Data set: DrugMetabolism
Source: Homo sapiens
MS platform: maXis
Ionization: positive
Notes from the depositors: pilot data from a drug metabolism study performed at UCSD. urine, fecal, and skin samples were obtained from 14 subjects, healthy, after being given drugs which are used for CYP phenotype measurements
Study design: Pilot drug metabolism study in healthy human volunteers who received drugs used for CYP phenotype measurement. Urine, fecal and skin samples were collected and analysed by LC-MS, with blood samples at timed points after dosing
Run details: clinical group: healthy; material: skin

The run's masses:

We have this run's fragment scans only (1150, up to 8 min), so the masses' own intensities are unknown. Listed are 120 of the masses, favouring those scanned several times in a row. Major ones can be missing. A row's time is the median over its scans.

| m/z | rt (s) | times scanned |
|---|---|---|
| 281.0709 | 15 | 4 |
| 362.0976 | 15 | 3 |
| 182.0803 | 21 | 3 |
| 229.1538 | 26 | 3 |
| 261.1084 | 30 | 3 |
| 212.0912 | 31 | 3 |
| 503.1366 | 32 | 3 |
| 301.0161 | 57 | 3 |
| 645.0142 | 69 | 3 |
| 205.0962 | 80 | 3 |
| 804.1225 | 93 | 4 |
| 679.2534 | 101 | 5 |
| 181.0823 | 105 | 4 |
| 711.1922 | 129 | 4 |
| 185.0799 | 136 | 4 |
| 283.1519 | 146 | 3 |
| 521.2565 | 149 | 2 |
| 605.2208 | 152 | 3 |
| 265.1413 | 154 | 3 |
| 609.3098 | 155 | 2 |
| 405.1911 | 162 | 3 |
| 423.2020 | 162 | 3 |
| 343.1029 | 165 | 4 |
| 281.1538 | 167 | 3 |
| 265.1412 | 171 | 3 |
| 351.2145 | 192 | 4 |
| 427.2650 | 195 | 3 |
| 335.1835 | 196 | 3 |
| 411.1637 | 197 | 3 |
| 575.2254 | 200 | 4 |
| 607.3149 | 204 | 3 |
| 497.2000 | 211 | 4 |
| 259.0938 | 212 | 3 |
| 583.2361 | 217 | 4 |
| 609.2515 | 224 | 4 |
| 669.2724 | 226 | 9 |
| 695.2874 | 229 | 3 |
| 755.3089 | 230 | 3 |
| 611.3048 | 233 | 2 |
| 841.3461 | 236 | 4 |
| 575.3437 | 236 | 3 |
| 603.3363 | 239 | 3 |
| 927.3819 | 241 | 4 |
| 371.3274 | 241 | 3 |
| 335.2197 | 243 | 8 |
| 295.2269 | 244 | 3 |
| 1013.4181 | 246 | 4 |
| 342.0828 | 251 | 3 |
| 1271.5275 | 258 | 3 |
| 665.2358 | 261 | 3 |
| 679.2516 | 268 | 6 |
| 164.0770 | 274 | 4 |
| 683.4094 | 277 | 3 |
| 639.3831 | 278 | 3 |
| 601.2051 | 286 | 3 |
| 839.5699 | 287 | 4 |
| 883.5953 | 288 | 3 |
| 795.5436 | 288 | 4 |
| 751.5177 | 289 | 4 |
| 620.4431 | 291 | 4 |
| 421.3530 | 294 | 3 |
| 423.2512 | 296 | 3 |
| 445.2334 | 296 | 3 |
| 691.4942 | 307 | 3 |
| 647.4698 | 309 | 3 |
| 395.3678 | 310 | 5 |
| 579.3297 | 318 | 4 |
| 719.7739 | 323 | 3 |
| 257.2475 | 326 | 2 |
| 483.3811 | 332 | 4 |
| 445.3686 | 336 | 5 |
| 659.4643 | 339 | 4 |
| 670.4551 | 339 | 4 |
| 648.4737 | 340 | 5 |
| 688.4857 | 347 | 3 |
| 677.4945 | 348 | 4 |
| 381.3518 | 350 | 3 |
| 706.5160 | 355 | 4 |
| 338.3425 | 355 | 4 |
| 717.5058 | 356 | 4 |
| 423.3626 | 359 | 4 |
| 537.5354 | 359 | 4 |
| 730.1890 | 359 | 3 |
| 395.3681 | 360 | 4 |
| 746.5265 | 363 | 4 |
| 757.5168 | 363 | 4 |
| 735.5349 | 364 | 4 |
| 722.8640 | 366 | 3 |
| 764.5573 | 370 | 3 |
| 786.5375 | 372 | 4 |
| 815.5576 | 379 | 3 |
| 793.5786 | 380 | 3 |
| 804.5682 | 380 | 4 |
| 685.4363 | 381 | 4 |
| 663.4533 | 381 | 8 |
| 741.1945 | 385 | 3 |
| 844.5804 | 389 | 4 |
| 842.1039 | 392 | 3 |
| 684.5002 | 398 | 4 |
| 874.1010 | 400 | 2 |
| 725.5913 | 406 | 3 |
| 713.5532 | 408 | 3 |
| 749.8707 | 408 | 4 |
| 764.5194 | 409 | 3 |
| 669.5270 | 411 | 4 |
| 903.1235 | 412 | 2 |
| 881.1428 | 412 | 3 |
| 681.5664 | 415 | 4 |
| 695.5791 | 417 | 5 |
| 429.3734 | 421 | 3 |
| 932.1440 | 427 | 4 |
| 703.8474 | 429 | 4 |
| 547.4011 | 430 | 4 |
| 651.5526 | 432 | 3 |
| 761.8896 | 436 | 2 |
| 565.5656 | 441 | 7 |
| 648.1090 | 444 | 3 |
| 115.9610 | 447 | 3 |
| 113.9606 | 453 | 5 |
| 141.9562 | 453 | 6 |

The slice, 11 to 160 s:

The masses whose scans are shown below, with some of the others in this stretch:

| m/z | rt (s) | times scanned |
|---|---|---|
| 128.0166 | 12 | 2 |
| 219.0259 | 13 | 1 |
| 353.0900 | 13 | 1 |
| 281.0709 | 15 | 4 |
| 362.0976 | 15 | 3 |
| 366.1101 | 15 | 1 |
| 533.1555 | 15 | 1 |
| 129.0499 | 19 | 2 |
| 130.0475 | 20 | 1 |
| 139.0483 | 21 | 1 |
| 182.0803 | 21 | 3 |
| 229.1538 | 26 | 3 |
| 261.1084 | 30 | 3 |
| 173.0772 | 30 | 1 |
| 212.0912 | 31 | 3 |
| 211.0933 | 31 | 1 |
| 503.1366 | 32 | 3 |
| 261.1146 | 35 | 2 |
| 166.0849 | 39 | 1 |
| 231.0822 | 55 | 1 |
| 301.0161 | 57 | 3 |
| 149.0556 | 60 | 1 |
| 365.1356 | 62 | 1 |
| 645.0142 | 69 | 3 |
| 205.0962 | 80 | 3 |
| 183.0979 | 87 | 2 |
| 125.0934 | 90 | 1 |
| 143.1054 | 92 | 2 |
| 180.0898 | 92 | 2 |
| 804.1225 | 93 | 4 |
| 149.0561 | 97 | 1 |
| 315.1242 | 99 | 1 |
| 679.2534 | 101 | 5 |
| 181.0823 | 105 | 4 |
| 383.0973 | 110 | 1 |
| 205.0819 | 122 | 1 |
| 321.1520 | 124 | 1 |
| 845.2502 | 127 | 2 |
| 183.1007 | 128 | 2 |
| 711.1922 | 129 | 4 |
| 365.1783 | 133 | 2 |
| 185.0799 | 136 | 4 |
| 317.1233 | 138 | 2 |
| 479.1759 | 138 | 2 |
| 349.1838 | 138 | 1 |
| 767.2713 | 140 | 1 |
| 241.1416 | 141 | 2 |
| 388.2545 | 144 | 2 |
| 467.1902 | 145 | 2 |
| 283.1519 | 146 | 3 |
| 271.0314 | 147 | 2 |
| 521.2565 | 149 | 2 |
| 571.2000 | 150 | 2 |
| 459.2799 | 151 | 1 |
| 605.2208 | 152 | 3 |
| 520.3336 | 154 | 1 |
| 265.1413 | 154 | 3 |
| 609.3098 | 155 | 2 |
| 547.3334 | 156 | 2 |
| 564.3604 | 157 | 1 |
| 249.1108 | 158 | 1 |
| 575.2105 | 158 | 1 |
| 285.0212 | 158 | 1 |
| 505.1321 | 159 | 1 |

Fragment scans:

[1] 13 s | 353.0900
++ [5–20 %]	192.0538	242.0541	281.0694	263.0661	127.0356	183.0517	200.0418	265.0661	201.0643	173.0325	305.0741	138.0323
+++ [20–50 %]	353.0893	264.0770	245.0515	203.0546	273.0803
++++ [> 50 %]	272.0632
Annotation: Tentative formulas, best first: C14H17N4O5S+ 0.18.

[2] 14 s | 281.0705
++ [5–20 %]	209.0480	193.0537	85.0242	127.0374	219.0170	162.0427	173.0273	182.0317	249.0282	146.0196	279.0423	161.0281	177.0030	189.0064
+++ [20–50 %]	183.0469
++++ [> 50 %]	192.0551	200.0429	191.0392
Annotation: Probably not a sample metabolite as such: calcium adduct ion, CaC12H17O5+. Confidence 0.55.

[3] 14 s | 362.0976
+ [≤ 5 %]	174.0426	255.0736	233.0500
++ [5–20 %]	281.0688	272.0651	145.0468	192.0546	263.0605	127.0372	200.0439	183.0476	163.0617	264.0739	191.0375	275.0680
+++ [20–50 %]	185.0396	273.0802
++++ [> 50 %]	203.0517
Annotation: Precursor loses C6H10O5 to 200.0439. Tentative formulas, best first: C16H16N3O7+ 0.29.

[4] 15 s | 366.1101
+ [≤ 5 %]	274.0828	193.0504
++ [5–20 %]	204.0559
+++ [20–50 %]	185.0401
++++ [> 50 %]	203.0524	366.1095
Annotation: Tentative formulas, best first: C22H15F3NO+ 0.32.

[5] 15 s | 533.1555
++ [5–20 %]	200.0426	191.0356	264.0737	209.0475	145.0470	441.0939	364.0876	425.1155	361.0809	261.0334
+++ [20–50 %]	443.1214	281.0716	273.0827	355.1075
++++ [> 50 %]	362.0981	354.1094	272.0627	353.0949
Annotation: Precursor loses C6H12O6 to 353.0949, C12H20O10 to 209.0475.

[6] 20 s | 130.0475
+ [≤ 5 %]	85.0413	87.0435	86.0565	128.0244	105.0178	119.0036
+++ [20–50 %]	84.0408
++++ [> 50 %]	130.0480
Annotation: Composition C3H9NNaO3+; not identified further. This scan alone may not settle the call. Confidence 0.94.
Peak formulas, by exact mass: 84.0408: C2H7NNaO+ | 130.0480: C3H9NNaO3+ (precursor)

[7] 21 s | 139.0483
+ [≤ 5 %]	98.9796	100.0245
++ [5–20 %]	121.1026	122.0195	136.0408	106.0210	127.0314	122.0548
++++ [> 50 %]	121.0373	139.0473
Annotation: Best ion formula, uncertain: C4H8N2NaO2+. Confidence 0.60.
Peak formulas, by exact mass: 121.0373: C4H6N2NaO+ | 122.0195: C4H5NNaO2+ | 139.0473: C4H8N2NaO2+ (precursor)

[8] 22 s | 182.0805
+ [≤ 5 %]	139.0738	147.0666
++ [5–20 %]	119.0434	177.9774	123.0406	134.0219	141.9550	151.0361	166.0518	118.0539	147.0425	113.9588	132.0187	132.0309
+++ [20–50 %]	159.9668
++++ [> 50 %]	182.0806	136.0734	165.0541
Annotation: [M+H]+ of C9H11NO3: Tyrosine, NC(Cc1ccc(O)cc1)C(=O)O. This scan alone may not settle the call. Confidence 0.91.
Chance of each structure for C9H11NO3 [M+H]+: 0.91 Tyrosine, NC(Cc1ccc(O)cc1)C(=O)O | 0.09 none of these
Peak formulas, by exact mass: 134.0219: C7H4NO2+ | 136.0734: C8H10NO+ tyrosine immonium | 139.0738: C8H11O2+ | 147.0425: C9H7O2+ | 165.0541: C9H9O3+ | 182.0806: C9H12NO3+ (precursor)

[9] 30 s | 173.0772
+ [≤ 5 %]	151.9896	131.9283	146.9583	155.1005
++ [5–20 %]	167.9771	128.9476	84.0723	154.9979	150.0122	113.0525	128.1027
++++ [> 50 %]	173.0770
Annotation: Best ion formula, uncertain: C6H14NaO4+. Another ion of the same compound would help confirm this.

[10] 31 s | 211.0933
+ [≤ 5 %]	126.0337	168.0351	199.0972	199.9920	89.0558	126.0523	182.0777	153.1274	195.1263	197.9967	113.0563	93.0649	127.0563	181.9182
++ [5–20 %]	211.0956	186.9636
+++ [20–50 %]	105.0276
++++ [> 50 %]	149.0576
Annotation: Best ion formula, uncertain: C9H16NaO4+. This scan alone may not settle the call. Confidence 0.80.

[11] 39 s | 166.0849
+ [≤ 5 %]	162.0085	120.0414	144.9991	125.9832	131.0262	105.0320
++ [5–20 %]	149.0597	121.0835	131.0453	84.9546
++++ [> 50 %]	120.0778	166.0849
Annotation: Best ion formula, uncertain: C9H12NO2+. This scan alone may not settle the call.

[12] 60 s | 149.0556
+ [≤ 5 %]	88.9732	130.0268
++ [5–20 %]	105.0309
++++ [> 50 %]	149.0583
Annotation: Best ion formula, uncertain: C7H10NaO2+. This scan alone may not settle the call. Confidence 0.75.
Peak formulas, by exact mass: 105.0309: C5H6NaO+ | 149.0583: C7H10NaO2+ (precursor)

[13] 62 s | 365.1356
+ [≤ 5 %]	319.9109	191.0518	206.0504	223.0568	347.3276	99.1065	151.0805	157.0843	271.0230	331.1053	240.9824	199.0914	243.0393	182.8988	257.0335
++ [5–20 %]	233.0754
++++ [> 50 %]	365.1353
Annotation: Best ion formula, uncertain: C20H22NaO5+. Another ion of the same compound would help confirm this.

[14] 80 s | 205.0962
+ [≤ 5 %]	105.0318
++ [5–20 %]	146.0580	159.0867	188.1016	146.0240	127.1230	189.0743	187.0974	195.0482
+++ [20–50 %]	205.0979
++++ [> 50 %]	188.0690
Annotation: [M+H]+ of C11H12N2O2, probably Tryptophan, NC(Cc1c[nH]c2ccccc12)C(=O)O. Confidence 0.75. Class: Indoles and derivatives.
Chance of each structure for C11H12N2O2 [M+H]+: 0.75 Tryptophan, NC(Cc1c[nH]c2ccccc12)C(=O)O | 0.25 none of these
Peak formulas, by exact mass: 105.0318: C7H5O+ | 146.0580: C9H8NO+ | 188.0690: C11H10NO2+ | 205.0979: C11H13N2O2+ (precursor)

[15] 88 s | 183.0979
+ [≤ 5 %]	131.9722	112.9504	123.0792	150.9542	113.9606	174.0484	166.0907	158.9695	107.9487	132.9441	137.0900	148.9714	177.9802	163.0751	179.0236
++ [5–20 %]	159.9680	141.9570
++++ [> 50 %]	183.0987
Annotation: Reads as inorganic or metal-containing ion. Confidence 0.80.

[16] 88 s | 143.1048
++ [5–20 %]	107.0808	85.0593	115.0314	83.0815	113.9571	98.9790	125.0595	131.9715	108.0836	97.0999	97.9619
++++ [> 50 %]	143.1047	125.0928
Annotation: Best ion formula, uncertain: C6H16NaO2+. Another ion of the same compound would help confirm this.

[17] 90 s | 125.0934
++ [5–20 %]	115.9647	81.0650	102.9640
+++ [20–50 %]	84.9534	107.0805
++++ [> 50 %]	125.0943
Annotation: Best ion formula, uncertain: C6H14NaO+. This scan alone may not settle the call.

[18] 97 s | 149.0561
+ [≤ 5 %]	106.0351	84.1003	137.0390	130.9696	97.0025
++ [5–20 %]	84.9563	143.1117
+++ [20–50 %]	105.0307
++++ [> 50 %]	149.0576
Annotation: Best ion formula, uncertain: C7H10NaO2+. This scan alone may not settle the call. Confidence 0.72.
Peak formulas, by exact mass: 105.0307: C5H6NaO+ | 149.0576: C7H10NaO2+ (precursor)

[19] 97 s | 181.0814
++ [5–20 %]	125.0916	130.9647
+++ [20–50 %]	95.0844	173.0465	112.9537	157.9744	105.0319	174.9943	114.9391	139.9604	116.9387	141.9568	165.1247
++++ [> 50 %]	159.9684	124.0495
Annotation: Reads as inorganic or metal-containing ion. This scan alone may not settle the call. Confidence 0.67.

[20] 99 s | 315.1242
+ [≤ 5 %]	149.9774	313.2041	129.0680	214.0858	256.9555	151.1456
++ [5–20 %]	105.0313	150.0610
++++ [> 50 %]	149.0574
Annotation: [M+H]+ of C18H18O5, probably Diethylene glycol dibenzoate, O=C(OCCOCCOC(=O)c1ccccc1)c1ccccc1. Confidence 0.89.
Chance of each structure for C18H18O5 [M+H]+: 0.89 Diethylene glycol dibenzoate, O=C(OCCOCCOC(=O)c1ccccc1)c1ccccc1 | 0.11 none of these
Peak formulas, by exact mass: 105.0313: C7H5O+ benzoyl | 149.0574: C9H9O2+

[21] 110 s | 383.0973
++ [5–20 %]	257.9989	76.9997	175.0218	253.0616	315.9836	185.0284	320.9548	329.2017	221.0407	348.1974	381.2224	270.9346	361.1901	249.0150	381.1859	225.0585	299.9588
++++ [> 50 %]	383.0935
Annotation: Best ion formula, uncertain: C15H20NaO10+. This scan alone may not settle the call.

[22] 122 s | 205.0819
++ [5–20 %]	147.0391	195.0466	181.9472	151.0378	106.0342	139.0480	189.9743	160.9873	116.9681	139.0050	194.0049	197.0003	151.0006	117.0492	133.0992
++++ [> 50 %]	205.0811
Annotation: Best ion formula, uncertain: C10H14NaO3+. This scan alone may not settle the call.

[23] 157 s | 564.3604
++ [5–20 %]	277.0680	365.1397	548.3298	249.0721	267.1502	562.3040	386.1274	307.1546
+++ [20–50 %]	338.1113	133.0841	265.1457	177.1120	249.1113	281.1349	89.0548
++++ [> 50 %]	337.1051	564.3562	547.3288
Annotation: Best ion formula, uncertain: C24H54NO13+.

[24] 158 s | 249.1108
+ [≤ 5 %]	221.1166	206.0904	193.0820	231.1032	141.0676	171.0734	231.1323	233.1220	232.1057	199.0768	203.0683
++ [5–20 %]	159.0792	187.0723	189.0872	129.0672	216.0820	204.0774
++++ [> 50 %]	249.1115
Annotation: Best ion formula, uncertain: C14H17O4+.

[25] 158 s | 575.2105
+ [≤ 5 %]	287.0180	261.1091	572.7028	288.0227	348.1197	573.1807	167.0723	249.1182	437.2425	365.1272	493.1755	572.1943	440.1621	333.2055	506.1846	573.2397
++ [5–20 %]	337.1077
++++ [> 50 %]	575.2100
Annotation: Best ion formula, uncertain: C27H36NaO12+. This scan alone may not settle the call. Confidence 0.71.
Peak formulas, by exact mass: 337.1077: C11H22NaO10+ | 575.2100: C27H36NaO12+ (precursor)

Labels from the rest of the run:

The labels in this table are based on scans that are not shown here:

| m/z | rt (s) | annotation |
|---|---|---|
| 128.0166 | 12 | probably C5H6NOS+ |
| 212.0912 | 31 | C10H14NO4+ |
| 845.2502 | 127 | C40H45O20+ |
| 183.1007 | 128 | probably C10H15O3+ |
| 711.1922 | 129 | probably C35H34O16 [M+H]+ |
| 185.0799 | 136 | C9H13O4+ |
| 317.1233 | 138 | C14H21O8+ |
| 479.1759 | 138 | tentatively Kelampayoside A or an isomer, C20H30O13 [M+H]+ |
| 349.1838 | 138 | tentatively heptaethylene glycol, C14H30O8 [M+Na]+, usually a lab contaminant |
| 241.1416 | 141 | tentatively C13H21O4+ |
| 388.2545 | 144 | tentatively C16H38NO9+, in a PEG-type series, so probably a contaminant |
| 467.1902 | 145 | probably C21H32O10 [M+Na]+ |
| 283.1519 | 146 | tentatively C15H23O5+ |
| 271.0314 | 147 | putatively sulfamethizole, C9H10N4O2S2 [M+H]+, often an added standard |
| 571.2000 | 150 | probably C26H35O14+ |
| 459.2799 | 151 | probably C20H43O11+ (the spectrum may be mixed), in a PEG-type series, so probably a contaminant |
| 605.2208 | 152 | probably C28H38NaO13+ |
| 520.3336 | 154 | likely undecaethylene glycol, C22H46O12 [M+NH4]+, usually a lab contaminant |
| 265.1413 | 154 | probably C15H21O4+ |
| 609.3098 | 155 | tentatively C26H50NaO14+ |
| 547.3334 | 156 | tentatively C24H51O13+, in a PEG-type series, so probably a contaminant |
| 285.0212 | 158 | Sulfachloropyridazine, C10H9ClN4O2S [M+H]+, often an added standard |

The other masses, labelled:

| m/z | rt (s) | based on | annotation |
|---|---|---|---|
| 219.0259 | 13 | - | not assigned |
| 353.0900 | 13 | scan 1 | not assigned |
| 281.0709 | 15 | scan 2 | probably a calcium adduct ion |
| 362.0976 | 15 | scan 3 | not assigned |
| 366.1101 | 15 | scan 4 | not assigned |
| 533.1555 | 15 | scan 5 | not assigned |
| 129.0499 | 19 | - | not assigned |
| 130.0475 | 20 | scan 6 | probably C3H9NNaO3+ |
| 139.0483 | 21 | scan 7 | tentatively C4H8N2NaO2+ |
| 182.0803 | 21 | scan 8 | likely Tyrosine, C9H11NO3 [M+H]+ |
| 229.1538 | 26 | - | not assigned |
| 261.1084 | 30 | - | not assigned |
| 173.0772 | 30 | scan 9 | tentatively C6H14NaO4+ |
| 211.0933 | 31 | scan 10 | tentatively C9H16NaO4+ |
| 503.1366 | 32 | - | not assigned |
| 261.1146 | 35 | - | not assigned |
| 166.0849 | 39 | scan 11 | tentatively C9H12NO2+ |
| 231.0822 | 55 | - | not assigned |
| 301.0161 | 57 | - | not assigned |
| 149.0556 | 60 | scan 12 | tentatively C7H10NaO2+ |
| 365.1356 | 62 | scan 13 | tentatively C20H22NaO5+ |
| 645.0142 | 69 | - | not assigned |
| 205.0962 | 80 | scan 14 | likely Tryptophan, C11H12N2O2 [M+H]+ |
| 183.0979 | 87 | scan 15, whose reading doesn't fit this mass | not assigned |
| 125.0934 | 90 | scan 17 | tentatively C6H14NaO+ |
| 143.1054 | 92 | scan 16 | tentatively C6H16NaO2+ |
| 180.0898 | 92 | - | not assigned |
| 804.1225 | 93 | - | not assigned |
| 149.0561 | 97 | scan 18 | tentatively C7H10NaO2+ |
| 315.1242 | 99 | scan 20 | likely Diethylene glycol dibenzoate, C18H18O5 [M+H]+, usually a lab contaminant |
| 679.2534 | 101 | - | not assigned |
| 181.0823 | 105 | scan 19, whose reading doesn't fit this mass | not assigned |
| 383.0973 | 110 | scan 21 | tentatively C15H20NaO10+ |
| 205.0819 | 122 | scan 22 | tentatively C10H14NaO3+ |
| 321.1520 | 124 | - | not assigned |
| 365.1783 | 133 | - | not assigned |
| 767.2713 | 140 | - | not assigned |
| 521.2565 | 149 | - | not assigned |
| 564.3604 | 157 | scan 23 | tentatively C24H54NO13+, in a PEG-type series, so probably a contaminant |
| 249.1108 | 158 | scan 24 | tentatively C14H17O4+ |
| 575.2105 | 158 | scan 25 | tentatively C27H36NaO12+ |
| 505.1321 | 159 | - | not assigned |